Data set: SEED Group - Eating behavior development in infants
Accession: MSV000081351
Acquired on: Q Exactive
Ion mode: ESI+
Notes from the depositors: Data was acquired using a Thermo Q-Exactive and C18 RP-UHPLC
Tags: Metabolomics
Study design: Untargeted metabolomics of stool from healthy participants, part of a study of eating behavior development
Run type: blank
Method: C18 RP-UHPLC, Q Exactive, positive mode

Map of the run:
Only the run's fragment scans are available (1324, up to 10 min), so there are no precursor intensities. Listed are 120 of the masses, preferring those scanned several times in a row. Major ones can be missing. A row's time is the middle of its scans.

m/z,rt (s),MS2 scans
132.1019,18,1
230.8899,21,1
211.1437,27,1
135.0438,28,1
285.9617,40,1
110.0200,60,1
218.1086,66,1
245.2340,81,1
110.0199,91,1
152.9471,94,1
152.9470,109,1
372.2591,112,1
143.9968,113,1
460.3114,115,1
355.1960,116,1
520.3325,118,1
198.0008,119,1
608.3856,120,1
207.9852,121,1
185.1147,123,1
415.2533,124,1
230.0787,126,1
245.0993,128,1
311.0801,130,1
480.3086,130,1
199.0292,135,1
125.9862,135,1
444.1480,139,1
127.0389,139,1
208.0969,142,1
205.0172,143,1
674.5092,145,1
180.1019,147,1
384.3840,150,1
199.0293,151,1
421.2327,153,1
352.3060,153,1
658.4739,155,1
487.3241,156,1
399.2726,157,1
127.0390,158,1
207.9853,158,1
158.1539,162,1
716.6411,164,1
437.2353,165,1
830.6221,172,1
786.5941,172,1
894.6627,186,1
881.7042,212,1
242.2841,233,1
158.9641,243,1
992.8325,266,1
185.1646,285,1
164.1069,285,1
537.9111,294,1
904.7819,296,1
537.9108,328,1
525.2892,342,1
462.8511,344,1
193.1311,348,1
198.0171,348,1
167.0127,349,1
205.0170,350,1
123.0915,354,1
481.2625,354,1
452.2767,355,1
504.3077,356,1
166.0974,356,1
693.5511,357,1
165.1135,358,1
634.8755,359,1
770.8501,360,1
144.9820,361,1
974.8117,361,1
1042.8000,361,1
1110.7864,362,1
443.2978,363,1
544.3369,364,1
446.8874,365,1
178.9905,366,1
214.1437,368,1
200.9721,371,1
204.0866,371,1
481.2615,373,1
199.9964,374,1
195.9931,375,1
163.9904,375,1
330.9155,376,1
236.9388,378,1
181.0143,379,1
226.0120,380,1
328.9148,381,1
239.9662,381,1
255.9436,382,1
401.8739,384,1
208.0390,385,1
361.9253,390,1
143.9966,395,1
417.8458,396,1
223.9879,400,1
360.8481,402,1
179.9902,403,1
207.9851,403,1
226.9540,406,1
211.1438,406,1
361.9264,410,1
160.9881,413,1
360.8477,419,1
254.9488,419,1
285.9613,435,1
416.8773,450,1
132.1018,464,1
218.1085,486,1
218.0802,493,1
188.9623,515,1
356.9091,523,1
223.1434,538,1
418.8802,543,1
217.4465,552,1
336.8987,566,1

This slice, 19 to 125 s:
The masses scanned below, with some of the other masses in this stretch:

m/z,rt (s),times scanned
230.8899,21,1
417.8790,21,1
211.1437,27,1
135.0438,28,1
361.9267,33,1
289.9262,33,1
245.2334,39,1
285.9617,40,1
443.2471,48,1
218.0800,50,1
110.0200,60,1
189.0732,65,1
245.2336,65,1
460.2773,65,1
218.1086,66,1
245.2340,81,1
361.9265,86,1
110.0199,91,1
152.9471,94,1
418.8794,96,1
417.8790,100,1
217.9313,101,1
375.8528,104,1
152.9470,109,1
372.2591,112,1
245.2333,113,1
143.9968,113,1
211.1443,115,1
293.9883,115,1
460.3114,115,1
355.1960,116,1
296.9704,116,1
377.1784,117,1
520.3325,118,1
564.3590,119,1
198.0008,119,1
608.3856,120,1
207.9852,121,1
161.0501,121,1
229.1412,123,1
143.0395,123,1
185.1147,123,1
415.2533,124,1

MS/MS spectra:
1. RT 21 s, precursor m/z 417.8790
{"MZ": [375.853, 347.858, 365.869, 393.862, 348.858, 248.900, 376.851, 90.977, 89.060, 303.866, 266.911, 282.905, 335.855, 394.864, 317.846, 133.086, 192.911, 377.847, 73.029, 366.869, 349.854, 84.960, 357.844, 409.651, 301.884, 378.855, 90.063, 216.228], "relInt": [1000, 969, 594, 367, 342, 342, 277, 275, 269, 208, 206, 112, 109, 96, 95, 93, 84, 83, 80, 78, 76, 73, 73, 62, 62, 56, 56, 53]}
Likely inorganic or metal-containing ion.

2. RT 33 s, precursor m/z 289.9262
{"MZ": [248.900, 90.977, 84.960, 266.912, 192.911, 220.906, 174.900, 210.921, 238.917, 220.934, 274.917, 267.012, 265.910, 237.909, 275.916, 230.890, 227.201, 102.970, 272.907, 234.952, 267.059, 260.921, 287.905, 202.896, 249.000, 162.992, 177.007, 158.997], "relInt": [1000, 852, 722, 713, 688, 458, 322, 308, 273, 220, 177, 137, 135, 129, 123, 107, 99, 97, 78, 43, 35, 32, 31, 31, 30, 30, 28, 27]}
Likely inorganic or metal-containing ion.

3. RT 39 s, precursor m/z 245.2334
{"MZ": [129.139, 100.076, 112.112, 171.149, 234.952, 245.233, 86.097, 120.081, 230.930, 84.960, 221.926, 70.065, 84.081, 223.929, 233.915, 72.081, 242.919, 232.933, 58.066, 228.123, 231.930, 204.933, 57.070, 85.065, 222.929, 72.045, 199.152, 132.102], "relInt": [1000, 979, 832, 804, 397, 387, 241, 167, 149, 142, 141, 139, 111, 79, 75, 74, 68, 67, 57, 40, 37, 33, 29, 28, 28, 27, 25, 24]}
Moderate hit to N1-acetylspermine, CC(O)=NCCCNCCCCNCCCN; C12H28N4O as [M+H]+. The formula is firmer than the structure. Compound class: Organic acids and derivatives > Carboxylic acids and derivatives.
Peak assignments:
  245.233 C12H29N4O+ precursor
  171.149 C9H19N2O+ loss of C3H10N2
  129.139 C7H17N2+ loss of C5H12N2O
  112.112 C7H14N+ loss of C5H15N3O
  100.076 C5H10NO+ loss of C7H19N3
  84.081 C5H10N+ loss of C7H19N3O
  72.081 C4H10N+ loss of C8H19N3O
  72.045 C3H6NO+ loss of C9H23N3
  58.066 C3H8N+ loss of C9H21N3O

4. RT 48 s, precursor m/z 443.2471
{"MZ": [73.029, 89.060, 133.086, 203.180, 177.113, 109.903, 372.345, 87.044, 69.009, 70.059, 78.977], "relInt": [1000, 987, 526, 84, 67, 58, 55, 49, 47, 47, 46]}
C19H39O11+; most likely C19H38O11 as [M+H]+. No structure assigned.
Chance of each structure for C19H38O11 [M+H]+:
  O=COCCOCCOCCOCCOCCOCCOCCOCCOCCO (in silico) 17%
  O=C(O)CCOCCOCCOCCOCCOCCOCCOCCOCCO 5%
  none of these 78%
Peak assignments:
  203.180 C15H23+
  177.113 C8H17O4+
  133.086 C6H13O3+
  89.060 C4H9O2+
  87.044 C4H7O2+
  73.029 C3H5O2+

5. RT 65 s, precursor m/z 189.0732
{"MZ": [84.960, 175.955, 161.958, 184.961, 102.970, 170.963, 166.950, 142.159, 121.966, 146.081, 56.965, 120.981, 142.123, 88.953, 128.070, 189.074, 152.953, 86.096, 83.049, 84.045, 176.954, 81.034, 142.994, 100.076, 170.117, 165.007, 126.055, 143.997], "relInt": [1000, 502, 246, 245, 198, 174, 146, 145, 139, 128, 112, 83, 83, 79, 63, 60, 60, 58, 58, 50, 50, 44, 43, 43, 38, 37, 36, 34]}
Fragments with one fitting formula: 84.045 C4H6NO+. Formula: undetermined. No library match.

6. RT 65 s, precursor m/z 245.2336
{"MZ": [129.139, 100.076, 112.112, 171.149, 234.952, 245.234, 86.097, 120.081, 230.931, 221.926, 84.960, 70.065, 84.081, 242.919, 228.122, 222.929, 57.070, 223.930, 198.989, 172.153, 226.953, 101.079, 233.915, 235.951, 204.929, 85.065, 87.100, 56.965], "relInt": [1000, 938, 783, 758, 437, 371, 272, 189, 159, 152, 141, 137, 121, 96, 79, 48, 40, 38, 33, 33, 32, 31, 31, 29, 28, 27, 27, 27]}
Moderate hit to N1-acetylspermine, C(CCNCCCN=C(C)O)CNCCCN; C12H28N4O as [M+H]+. The formula is firmer than the structure. Belongs to Organic acids and derivatives / Carboxylic acids and derivatives.
Peak assignments:
  245.234 C12H29N4O+ precursor
  171.149 C9H19N2O+ loss of C3H10N2
  129.139 C7H17N2+ loss of C5H12N2O
  112.112 C7H14N+ loss of C5H15N3O
  100.076 C5H10NO+ loss of C7H19N3
  84.081 C5H10N+ loss of C7H19N3O

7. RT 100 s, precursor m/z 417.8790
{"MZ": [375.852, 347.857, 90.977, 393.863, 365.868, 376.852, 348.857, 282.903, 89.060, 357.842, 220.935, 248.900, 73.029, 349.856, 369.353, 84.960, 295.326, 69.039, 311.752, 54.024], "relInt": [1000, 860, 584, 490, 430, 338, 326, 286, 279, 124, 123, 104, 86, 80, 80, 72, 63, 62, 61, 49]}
Likely inorganic or metal-containing ion.

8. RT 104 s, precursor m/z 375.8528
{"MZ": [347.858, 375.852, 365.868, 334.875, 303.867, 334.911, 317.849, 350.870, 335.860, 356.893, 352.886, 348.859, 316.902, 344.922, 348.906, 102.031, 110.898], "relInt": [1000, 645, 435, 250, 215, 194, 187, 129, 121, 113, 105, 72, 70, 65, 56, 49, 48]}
Likely inorganic or metal-containing ion.

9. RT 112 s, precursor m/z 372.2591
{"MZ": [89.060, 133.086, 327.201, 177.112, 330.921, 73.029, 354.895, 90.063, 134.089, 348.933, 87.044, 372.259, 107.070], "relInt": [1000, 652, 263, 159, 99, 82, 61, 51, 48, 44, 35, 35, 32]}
C16H38NO8+; most likely C16H34O8 as [M+NH4]+. No structure assigned. Likely class: Organooxygen compounds.
Peak assignments:
  372.259 C16H38NO8+ precursor
  327.201 C14H31O8+ loss of C2H7N
  177.112 C8H17O4+
  133.086 C6H13O3+
  89.060 C4H9O2+
  73.029 C3H5O2+

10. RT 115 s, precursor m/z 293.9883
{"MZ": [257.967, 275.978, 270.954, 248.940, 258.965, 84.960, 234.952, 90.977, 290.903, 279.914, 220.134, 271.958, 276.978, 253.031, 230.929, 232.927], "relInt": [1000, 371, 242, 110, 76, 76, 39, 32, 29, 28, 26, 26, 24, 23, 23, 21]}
Likely inorganic or metal-containing ion.

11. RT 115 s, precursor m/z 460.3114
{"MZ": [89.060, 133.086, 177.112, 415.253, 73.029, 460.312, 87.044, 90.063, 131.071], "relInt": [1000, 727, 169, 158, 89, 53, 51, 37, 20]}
C20H46NO10+; most likely C20H42O10 as [M+NH4]+. No structure assigned. Likely class: Organooxygen compounds.
Chance of each structure for C20H42O10 [M+NH4]+:
  PEG-10EO, CCOCCOCCOCCOCCOCCOCCOCCOCCOCCO 33%
  none of these 67%
Peak assignments:
  460.312 C20H46NO10+ precursor
  415.253 C18H39O10+ loss of C2H7N
  177.112 C8H17O4+
  133.086 C6H13O3+
  89.060 C4H9O2+
  87.044 C4H7O2+
  73.029 C3H5O2+

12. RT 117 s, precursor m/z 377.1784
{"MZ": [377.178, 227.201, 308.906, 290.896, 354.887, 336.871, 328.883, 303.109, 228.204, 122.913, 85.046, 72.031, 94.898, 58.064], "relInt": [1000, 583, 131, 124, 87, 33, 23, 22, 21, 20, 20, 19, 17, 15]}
Ion formula probably C15H30NaO9+. This ion alone may not settle the call.

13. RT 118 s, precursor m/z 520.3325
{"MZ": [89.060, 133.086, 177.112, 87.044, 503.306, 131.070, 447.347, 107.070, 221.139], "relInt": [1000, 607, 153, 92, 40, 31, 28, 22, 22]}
[M+NH4]+ of undecaethylene glycol (C22H46O12); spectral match. OCCOCCOCCOCCOCCOCCOCCOCCOCCOCCOCCO. (Organooxygen compounds).
Peak assignments:
  503.306 C22H47O12+ loss of NH3
  221.139 C10H21O5+ (*CCOCCOCCOCCOCCO)
  177.112 C8H17O4+ (*CCOCCOCCOCCO)
  133.086 C6H13O3+ (*CCOCCOCCO)
  131.070 C6H11O3+
  89.060 C4H9O2+ (*CCOCCO)
  87.044 C4H7O2+

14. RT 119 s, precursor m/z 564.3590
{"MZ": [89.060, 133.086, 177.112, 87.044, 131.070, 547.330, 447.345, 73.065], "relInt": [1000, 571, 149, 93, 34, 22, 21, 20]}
Putatively dodecaethylene glycol (C24H50O13, [M+NH4]+): OCCOCCOCCOCCOCCOCCOCCOCCOCCOCCOCCOCCO. Belongs to Organic oxygen compounds / Organooxygen compounds.
Peak assignments:
  547.330 C24H51O13+ loss of NH3
  177.112 C8H17O4+ (*CCOCCOCCOCCO)
  133.086 C6H13O3+ (*CCOCCOCCO)
  131.070 C6H11O3+
  89.060 C4H9O2+ (*CCOCCO)
  87.044 C4H7O2+
  73.065 C4H9O+

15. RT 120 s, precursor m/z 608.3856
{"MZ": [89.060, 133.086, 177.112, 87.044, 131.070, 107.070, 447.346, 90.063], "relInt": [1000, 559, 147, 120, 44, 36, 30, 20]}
Level 3: C26H54O14 | [M+NH4]+ | HO-PEG13-OH or isomer | OCCOCCOCCOCCOCCOCCOCCOCCOCCOCCOCCOCCOCCO.
Peak assignments:
  177.112 C8H17O4+
  133.086 C6H13O3+
  89.060 C4H9O2+
  87.044 C4H7O2+

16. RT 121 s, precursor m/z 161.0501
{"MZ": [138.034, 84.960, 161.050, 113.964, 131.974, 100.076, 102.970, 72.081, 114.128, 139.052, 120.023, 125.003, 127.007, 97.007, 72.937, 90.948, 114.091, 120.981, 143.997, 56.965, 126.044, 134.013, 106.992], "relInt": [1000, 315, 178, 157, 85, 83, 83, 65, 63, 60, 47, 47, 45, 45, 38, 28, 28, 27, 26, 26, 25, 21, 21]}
Fragments with one fitting formula: 100.076 C5H10NO+. Formula: undetermined. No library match.

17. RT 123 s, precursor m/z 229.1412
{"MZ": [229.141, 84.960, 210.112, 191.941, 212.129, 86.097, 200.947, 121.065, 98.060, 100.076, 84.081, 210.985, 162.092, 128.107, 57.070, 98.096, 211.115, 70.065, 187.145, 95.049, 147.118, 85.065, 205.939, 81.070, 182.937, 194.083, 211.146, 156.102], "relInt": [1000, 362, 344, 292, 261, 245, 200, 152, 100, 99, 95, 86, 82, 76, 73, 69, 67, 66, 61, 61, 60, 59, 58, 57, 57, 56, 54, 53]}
Fragments with one fitting formula: 156.102 C8H14NO2+, 98.096 C6H12N+, 86.097 C5H12N+, 84.081 C5H10N+, 70.065 C4H8N+, 57.070 C4H9+. Possible markers: 86.097 (leucine or isoleucine immonium), 84.081 (lysine or pipecolate immonium), 70.065 (proline immonium). Formula: undetermined. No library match.

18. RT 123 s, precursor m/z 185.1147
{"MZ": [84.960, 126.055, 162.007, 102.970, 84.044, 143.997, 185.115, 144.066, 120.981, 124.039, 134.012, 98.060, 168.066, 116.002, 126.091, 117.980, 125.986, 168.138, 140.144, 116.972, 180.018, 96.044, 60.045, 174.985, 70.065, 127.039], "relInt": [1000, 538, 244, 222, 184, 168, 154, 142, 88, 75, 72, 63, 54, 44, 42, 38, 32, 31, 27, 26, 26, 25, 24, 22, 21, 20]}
Fragments with one fitting formula: 126.055 C6H8NO2+. Formula: undetermined. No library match.

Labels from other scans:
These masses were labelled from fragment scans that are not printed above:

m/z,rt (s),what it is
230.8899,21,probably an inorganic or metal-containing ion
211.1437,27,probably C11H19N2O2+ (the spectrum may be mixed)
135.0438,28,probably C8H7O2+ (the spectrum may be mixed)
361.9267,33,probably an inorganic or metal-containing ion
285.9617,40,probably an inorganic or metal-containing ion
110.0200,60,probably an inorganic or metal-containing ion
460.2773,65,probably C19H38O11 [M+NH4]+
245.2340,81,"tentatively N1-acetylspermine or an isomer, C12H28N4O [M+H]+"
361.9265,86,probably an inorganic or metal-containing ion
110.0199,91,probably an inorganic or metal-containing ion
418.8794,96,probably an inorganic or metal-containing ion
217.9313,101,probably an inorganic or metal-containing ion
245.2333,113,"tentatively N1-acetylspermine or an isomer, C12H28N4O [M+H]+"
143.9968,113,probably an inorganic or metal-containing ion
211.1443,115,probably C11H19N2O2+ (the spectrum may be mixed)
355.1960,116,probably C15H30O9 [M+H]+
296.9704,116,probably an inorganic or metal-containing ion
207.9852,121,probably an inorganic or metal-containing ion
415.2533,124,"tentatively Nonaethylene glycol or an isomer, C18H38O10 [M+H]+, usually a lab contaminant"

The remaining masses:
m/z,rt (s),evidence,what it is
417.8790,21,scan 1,probably an inorganic or metal-containing ion
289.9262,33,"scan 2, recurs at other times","probably an inorganic or metal-containing ion (perhaps background, or a peak's tail)"
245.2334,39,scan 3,"tentatively N1-acetylspermine or an isomer, C12H28N4O [M+H]+"
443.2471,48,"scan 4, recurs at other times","probably C19H38O11 [M+H]+ (perhaps background, or a peak's tail)"
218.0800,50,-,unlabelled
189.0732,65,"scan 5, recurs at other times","unlabelled (perhaps background, or a peak's tail)"
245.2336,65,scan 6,"tentatively N1-acetylspermine or an isomer, C12H28N4O [M+H]+"
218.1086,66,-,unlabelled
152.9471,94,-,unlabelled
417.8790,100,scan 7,probably an inorganic or metal-containing ion
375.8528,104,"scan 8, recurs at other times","probably an inorganic or metal-containing ion (perhaps background, or a peak's tail)"
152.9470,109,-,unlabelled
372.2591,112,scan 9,probably C16H34O8 [M+NH4]+
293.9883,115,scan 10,probably an inorganic or metal-containing ion
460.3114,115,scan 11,probably C20H42O10 [M+NH4]+
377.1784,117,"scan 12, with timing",probably [M+Na]+ of the molecule that gives 355.1960 (C15H30O9)
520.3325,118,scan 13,"putatively undecaethylene glycol, C22H46O12 [M+NH4]+, usually a lab contaminant"
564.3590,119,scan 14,"putatively dodecaethylene glycol, C24H50O13 [M+NH4]+, usually a lab contaminant"
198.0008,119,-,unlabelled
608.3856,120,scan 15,"tentatively HO-PEG13-OH or an isomer, C26H54O14 [M+NH4]+, usually a lab contaminant"
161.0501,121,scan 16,unlabelled
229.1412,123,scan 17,unlabelled
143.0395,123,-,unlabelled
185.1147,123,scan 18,unlabelled

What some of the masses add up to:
- At 116 s, 2 masses probably come from one molecule, C15H30O9: 355.1960 [M+H]+ and 377.1784 [M+Na]+.